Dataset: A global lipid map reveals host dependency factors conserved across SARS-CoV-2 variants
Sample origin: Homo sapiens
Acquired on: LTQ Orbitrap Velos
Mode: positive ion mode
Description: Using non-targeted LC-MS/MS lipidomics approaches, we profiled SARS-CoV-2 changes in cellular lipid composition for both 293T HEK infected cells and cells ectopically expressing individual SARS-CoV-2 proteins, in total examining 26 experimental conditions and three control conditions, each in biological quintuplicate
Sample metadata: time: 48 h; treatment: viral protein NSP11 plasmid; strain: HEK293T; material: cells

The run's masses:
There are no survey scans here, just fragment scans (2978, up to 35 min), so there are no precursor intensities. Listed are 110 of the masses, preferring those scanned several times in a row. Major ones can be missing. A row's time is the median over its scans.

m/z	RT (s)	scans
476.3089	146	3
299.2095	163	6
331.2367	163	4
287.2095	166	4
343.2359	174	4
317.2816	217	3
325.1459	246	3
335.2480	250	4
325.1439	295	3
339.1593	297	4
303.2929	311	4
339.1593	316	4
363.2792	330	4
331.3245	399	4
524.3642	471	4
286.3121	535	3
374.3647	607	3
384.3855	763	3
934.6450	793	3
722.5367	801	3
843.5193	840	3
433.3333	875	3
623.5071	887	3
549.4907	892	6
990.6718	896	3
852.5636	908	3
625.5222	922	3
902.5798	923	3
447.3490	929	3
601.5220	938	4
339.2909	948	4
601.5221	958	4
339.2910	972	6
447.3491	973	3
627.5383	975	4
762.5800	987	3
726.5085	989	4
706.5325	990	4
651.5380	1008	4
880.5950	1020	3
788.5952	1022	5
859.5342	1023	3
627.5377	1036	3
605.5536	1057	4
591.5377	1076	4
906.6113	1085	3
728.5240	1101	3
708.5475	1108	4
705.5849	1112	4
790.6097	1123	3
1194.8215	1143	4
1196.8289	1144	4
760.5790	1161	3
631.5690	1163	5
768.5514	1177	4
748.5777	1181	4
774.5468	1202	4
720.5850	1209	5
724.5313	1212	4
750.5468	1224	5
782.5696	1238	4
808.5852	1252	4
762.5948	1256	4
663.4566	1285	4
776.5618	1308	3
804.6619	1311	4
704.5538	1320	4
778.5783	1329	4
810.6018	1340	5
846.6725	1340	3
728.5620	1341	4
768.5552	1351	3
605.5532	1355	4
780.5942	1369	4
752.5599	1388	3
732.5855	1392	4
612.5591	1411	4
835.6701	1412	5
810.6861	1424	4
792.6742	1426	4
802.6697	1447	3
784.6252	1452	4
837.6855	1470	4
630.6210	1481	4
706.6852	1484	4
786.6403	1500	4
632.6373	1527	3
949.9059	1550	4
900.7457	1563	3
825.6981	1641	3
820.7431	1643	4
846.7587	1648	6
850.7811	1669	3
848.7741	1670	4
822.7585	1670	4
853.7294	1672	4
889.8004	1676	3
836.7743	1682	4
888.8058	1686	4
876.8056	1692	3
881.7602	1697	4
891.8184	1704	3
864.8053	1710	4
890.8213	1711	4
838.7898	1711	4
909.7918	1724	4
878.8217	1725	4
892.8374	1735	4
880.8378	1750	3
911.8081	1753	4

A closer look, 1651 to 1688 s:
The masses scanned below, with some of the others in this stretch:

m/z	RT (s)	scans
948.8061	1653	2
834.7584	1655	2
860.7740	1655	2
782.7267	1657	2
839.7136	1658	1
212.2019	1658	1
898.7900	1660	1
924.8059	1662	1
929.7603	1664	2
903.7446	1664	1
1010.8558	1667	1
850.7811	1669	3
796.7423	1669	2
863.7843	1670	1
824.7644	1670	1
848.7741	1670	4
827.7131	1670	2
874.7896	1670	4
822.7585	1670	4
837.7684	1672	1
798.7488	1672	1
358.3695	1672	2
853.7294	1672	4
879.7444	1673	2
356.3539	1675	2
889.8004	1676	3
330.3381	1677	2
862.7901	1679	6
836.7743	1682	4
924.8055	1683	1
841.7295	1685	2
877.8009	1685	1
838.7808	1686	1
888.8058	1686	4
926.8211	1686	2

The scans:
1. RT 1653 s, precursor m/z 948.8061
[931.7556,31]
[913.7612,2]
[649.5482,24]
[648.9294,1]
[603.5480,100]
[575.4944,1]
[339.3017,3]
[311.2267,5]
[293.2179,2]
Ion formula C61H106NO6+; adduct and structure open. Likely class: Glycerolipids.
Fragment ions:
- 649.5482 C43H71NO3+•

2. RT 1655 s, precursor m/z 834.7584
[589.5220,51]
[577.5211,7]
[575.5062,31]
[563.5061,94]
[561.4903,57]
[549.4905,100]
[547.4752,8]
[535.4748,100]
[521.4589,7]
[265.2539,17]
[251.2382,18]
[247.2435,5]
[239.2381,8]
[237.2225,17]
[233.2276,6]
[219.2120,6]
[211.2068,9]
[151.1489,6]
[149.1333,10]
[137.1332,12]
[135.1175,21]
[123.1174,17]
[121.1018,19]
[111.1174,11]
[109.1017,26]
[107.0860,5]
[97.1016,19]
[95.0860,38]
Lipid: TG 49:2 (C52H96O6, [M+NH4]+). Sum composition; the individual chains are not resolved.
Fragment ions:
- 95.0860 C7H11+
- 97.1016 C7H13+
- 107.0860 C8H11+
- 109.1017 C8H13+
- 111.1174 C8H15+
- 121.1018 C9H13+
- 123.1174 C9H15+
- 135.1175 C10H15+
- 137.1332 C10H17+
- 149.1333 C11H17+
- 151.1489 C11H19+
- 211.2068 C14H27O+
- 219.2120 C16H27+
- 233.2276 C17H29+
- 237.2225 C16H29O+
- 239.2381 C16H31O+
- 247.2435 C18H31+
- 251.2382 C17H31O+
- 265.2539 C18H33O+
- 521.4589 C33H61O4+
- 535.4748 C34H63O4+
- 547.4752 C35H63O4+
- 549.4905 C35H65O4+
- 561.4903 C36H65O4+
- 563.5061 C36H67O4+
- 575.5062 C37H67O4+
- 577.5211 C37H69O4+
- 589.5220 C38H69O4+

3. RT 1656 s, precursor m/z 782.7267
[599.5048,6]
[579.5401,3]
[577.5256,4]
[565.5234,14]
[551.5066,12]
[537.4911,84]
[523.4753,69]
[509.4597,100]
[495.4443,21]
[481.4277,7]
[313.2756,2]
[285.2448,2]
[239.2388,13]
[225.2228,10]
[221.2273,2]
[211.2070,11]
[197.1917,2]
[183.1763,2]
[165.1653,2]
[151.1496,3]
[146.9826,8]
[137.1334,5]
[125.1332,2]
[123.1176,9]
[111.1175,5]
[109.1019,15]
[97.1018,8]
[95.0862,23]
triacylglycerol; TG 45:0; C48H92O6; [M+NH4]+. Sum composition; the individual chains are not resolved.
Fragment ions:
- 95.0862 C7H11+
- 97.1018 C7H13+
- 109.1019 C8H13+
- 111.1175 C8H15+
- 123.1176 C9H15+
- 137.1334 C10H17+
- 211.2070 C14H27O+
- 225.2228 C15H29O+
- 239.2388 C16H31O+
- 481.4277 C30H57O4+
- 495.4443 C31H59O4+
- 509.4597 C32H61O4+
- 523.4753 C33H63O4+
- 537.4911 C34H65O4+
- 551.5066 C35H67O4+
- 565.5234 C36H69O4+

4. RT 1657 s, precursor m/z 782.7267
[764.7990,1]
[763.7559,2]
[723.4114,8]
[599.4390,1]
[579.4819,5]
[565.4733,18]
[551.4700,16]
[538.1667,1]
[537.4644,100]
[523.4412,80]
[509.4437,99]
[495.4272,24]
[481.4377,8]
Ion formula C48H96NO6+; adduct and structure open. A better scan would help confirm this. Some main peaks are unassigned, so the spectrum may be mixed.

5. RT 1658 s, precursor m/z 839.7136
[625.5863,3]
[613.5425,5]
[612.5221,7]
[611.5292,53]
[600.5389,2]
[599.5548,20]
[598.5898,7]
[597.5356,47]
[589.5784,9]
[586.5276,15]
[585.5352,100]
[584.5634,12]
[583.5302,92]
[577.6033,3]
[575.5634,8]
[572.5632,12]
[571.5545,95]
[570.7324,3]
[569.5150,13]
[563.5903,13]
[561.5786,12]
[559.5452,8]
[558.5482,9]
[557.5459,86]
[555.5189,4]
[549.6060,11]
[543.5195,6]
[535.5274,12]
Comes out with scan 2, and together they fit one molecule, C52H96O6, as [M+NH4]+ there and [M+Na]+ here. That would make the ion C52H96NaO6+.

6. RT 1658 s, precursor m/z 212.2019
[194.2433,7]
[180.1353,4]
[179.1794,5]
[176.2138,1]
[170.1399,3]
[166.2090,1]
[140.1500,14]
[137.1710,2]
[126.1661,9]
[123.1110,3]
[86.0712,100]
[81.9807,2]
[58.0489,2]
Tentative composition C13H26NO+.

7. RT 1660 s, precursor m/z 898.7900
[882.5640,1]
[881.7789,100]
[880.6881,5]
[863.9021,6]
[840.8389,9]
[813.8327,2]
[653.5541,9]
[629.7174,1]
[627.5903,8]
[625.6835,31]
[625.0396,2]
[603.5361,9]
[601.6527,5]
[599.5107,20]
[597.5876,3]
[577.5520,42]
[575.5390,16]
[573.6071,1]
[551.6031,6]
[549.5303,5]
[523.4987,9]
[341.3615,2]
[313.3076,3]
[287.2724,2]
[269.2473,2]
Tentative composition C57H104NO6+.

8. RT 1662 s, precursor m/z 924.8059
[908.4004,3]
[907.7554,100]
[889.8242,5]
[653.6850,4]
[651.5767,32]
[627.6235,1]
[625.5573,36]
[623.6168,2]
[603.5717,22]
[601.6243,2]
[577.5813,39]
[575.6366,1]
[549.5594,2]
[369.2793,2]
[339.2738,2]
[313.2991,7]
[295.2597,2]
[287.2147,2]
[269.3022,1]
Ion formula C59H106NO6+; adduct and structure open. A better scan would help confirm this.

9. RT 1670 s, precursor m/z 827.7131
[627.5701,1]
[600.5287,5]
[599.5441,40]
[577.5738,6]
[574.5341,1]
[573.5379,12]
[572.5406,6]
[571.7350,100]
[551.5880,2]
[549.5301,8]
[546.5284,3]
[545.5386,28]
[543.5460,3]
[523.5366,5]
Ion formula C51H96NaO6+; adduct and structure open. A better scan would help confirm this. Some main peaks are unassigned, so the spectrum may be mixed.

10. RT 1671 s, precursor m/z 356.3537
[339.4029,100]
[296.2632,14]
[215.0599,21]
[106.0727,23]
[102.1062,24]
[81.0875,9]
Tentative composition C22H46NO2+. Some main peaks are unassigned, so the spectrum may be mixed.

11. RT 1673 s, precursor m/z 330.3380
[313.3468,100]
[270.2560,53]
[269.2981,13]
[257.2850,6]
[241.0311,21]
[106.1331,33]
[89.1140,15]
Tentative composition C20H44NO2+. Some main peaks are unassigned, so the spectrum may be mixed.

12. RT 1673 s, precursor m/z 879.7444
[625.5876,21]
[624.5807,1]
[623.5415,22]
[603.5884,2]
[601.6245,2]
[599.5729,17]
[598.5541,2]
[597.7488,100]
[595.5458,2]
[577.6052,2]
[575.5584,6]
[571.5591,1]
Ion formula C55H100NaO6+; adduct and structure open. A better scan would help confirm this.

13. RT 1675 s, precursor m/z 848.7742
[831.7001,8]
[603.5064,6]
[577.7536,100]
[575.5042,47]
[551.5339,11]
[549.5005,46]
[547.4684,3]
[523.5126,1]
Ion formula C53H102NO6+; adduct and structure open.

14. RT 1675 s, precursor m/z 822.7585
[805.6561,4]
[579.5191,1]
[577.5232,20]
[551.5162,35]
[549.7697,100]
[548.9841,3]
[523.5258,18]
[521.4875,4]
Ion formula C51H100NO6+; adduct and structure open. Some main peaks are unassigned, so the spectrum may be mixed.

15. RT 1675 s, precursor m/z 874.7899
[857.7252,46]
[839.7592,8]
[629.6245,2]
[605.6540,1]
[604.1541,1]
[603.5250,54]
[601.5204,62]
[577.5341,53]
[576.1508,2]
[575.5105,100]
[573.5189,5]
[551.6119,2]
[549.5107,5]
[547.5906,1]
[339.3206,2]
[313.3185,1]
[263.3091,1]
Ion formula C55H104NO6+; adduct and structure open.

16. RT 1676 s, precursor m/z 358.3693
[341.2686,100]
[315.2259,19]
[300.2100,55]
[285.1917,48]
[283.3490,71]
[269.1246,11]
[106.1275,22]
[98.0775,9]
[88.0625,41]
Tentative composition C22H48NO2+.

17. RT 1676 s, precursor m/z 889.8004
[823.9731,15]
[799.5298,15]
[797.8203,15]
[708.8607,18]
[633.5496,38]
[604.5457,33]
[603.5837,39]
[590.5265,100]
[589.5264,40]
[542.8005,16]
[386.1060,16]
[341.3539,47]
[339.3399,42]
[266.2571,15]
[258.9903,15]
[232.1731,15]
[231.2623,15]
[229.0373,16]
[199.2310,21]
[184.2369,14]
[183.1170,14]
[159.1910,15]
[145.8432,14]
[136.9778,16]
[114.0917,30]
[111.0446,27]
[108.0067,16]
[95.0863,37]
Tentative composition C55H105N2O6+. Another ion of the same compound would help confirm this.
Fragment ions:
- 95.0863 C7H11+
- 111.0446 C6H7O2+
- 114.0917 C6H12NO+
- 183.1170 C14H15+
- 339.3399 C21H43N2O+
- 341.3539 C21H45N2O+
- 604.5457 C39H72O4+•
- 633.5496 C40H73O5+

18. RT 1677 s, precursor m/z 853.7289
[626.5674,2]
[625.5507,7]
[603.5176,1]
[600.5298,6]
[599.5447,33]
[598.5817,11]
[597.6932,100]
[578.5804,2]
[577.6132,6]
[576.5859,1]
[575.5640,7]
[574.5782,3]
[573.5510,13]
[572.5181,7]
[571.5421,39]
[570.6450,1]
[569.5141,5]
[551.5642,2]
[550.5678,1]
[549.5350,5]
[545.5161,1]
Ion formula C53H98NaO6+; adduct and structure open. A better scan would help confirm this.

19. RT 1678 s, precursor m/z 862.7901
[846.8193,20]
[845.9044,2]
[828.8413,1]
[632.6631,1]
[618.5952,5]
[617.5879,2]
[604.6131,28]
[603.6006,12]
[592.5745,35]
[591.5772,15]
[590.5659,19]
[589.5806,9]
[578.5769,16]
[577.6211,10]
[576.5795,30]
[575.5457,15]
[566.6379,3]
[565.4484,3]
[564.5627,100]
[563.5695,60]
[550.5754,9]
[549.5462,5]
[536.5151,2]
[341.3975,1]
Tentative composition C54H104NO6+. A better scan would help confirm this. Some main peaks are unassigned, so the spectrum may be mixed.

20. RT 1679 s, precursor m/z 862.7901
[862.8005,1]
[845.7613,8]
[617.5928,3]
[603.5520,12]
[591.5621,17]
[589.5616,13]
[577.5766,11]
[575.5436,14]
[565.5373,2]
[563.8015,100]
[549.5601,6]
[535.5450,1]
Ion formula C54H104NO6+; adduct and structure open. A better scan would help confirm this. Some main peaks are unassigned, so the spectrum may be mixed.

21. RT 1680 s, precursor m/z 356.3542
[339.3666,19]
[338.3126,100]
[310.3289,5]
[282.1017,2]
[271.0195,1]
Ion formula C22H46NO2+; adduct and structure open. Some main peaks are unassigned, so the spectrum may be mixed.

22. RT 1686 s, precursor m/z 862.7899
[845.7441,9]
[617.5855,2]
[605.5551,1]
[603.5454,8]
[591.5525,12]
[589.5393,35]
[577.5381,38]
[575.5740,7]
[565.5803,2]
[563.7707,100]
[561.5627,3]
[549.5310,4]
Tentative composition C54H104NO6+. Some main peaks are unassigned, so the spectrum may be mixed.

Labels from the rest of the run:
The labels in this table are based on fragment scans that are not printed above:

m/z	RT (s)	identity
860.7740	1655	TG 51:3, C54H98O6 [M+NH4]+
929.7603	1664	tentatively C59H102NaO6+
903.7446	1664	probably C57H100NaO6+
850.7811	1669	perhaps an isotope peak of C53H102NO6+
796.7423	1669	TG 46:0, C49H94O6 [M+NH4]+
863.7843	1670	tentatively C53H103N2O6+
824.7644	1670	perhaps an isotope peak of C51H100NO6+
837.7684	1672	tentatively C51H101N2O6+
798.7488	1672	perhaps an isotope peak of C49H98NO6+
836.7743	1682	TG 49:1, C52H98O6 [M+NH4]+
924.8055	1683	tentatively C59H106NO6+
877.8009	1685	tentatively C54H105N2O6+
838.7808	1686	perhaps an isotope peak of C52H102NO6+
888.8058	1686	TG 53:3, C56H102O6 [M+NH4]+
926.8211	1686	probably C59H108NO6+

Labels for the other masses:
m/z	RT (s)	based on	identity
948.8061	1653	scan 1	C61H106NO6+
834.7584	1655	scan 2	TG 49:2, C52H96O6 [M+NH4]+
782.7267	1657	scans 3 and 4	TG 45:0, C48H92O6 [M+NH4]+
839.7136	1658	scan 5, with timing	probably [M+Na]+ of the molecule that gives 834.7584 (TG 49:2)
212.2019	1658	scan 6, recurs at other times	tentatively C13H26NO+ (perhaps background, or a peak's tail)
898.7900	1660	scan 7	tentatively C57H104NO6+
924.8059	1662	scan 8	probably C59H106NO6+
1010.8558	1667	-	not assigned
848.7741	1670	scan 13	probably C53H102NO6+
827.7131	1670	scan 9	probably C51H96NaO6+ (the spectrum may be mixed)
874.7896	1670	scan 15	probably C55H104NO6+
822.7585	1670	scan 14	probably C51H100NO6+ (the spectrum may be mixed)
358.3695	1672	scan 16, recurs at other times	tentatively C22H48NO2+ (perhaps background, or a peak's tail)
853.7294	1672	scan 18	probably C53H98NaO6+
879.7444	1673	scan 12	probably C55H100NaO6+
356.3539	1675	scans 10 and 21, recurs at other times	tentatively C22H46NO2+ (the spectrum may be mixed) (perhaps background, or a peak's tail)
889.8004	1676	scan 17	tentatively C55H105N2O6+
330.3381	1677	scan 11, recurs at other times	tentatively C20H44NO2+ (the spectrum may be mixed) (perhaps background, or a peak's tail)
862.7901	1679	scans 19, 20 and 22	tentatively C54H104NO6+ (the spectrum may be mixed)
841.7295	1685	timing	probably [M+Na]+ of the molecule that gives 836.7743 (TG 49:1)

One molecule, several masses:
- At 1655 s, 2 masses probably come from one molecule, TG 49:2 (C52H96O6): 834.7584 [M+NH4]+ and 839.7136 [M+Na]+.
- At 1682 s, 2 masses probably come from one molecule, TG 49:1 (C52H98O6): 836.7743 [M+NH4]+ and 841.7295 [M+Na]+.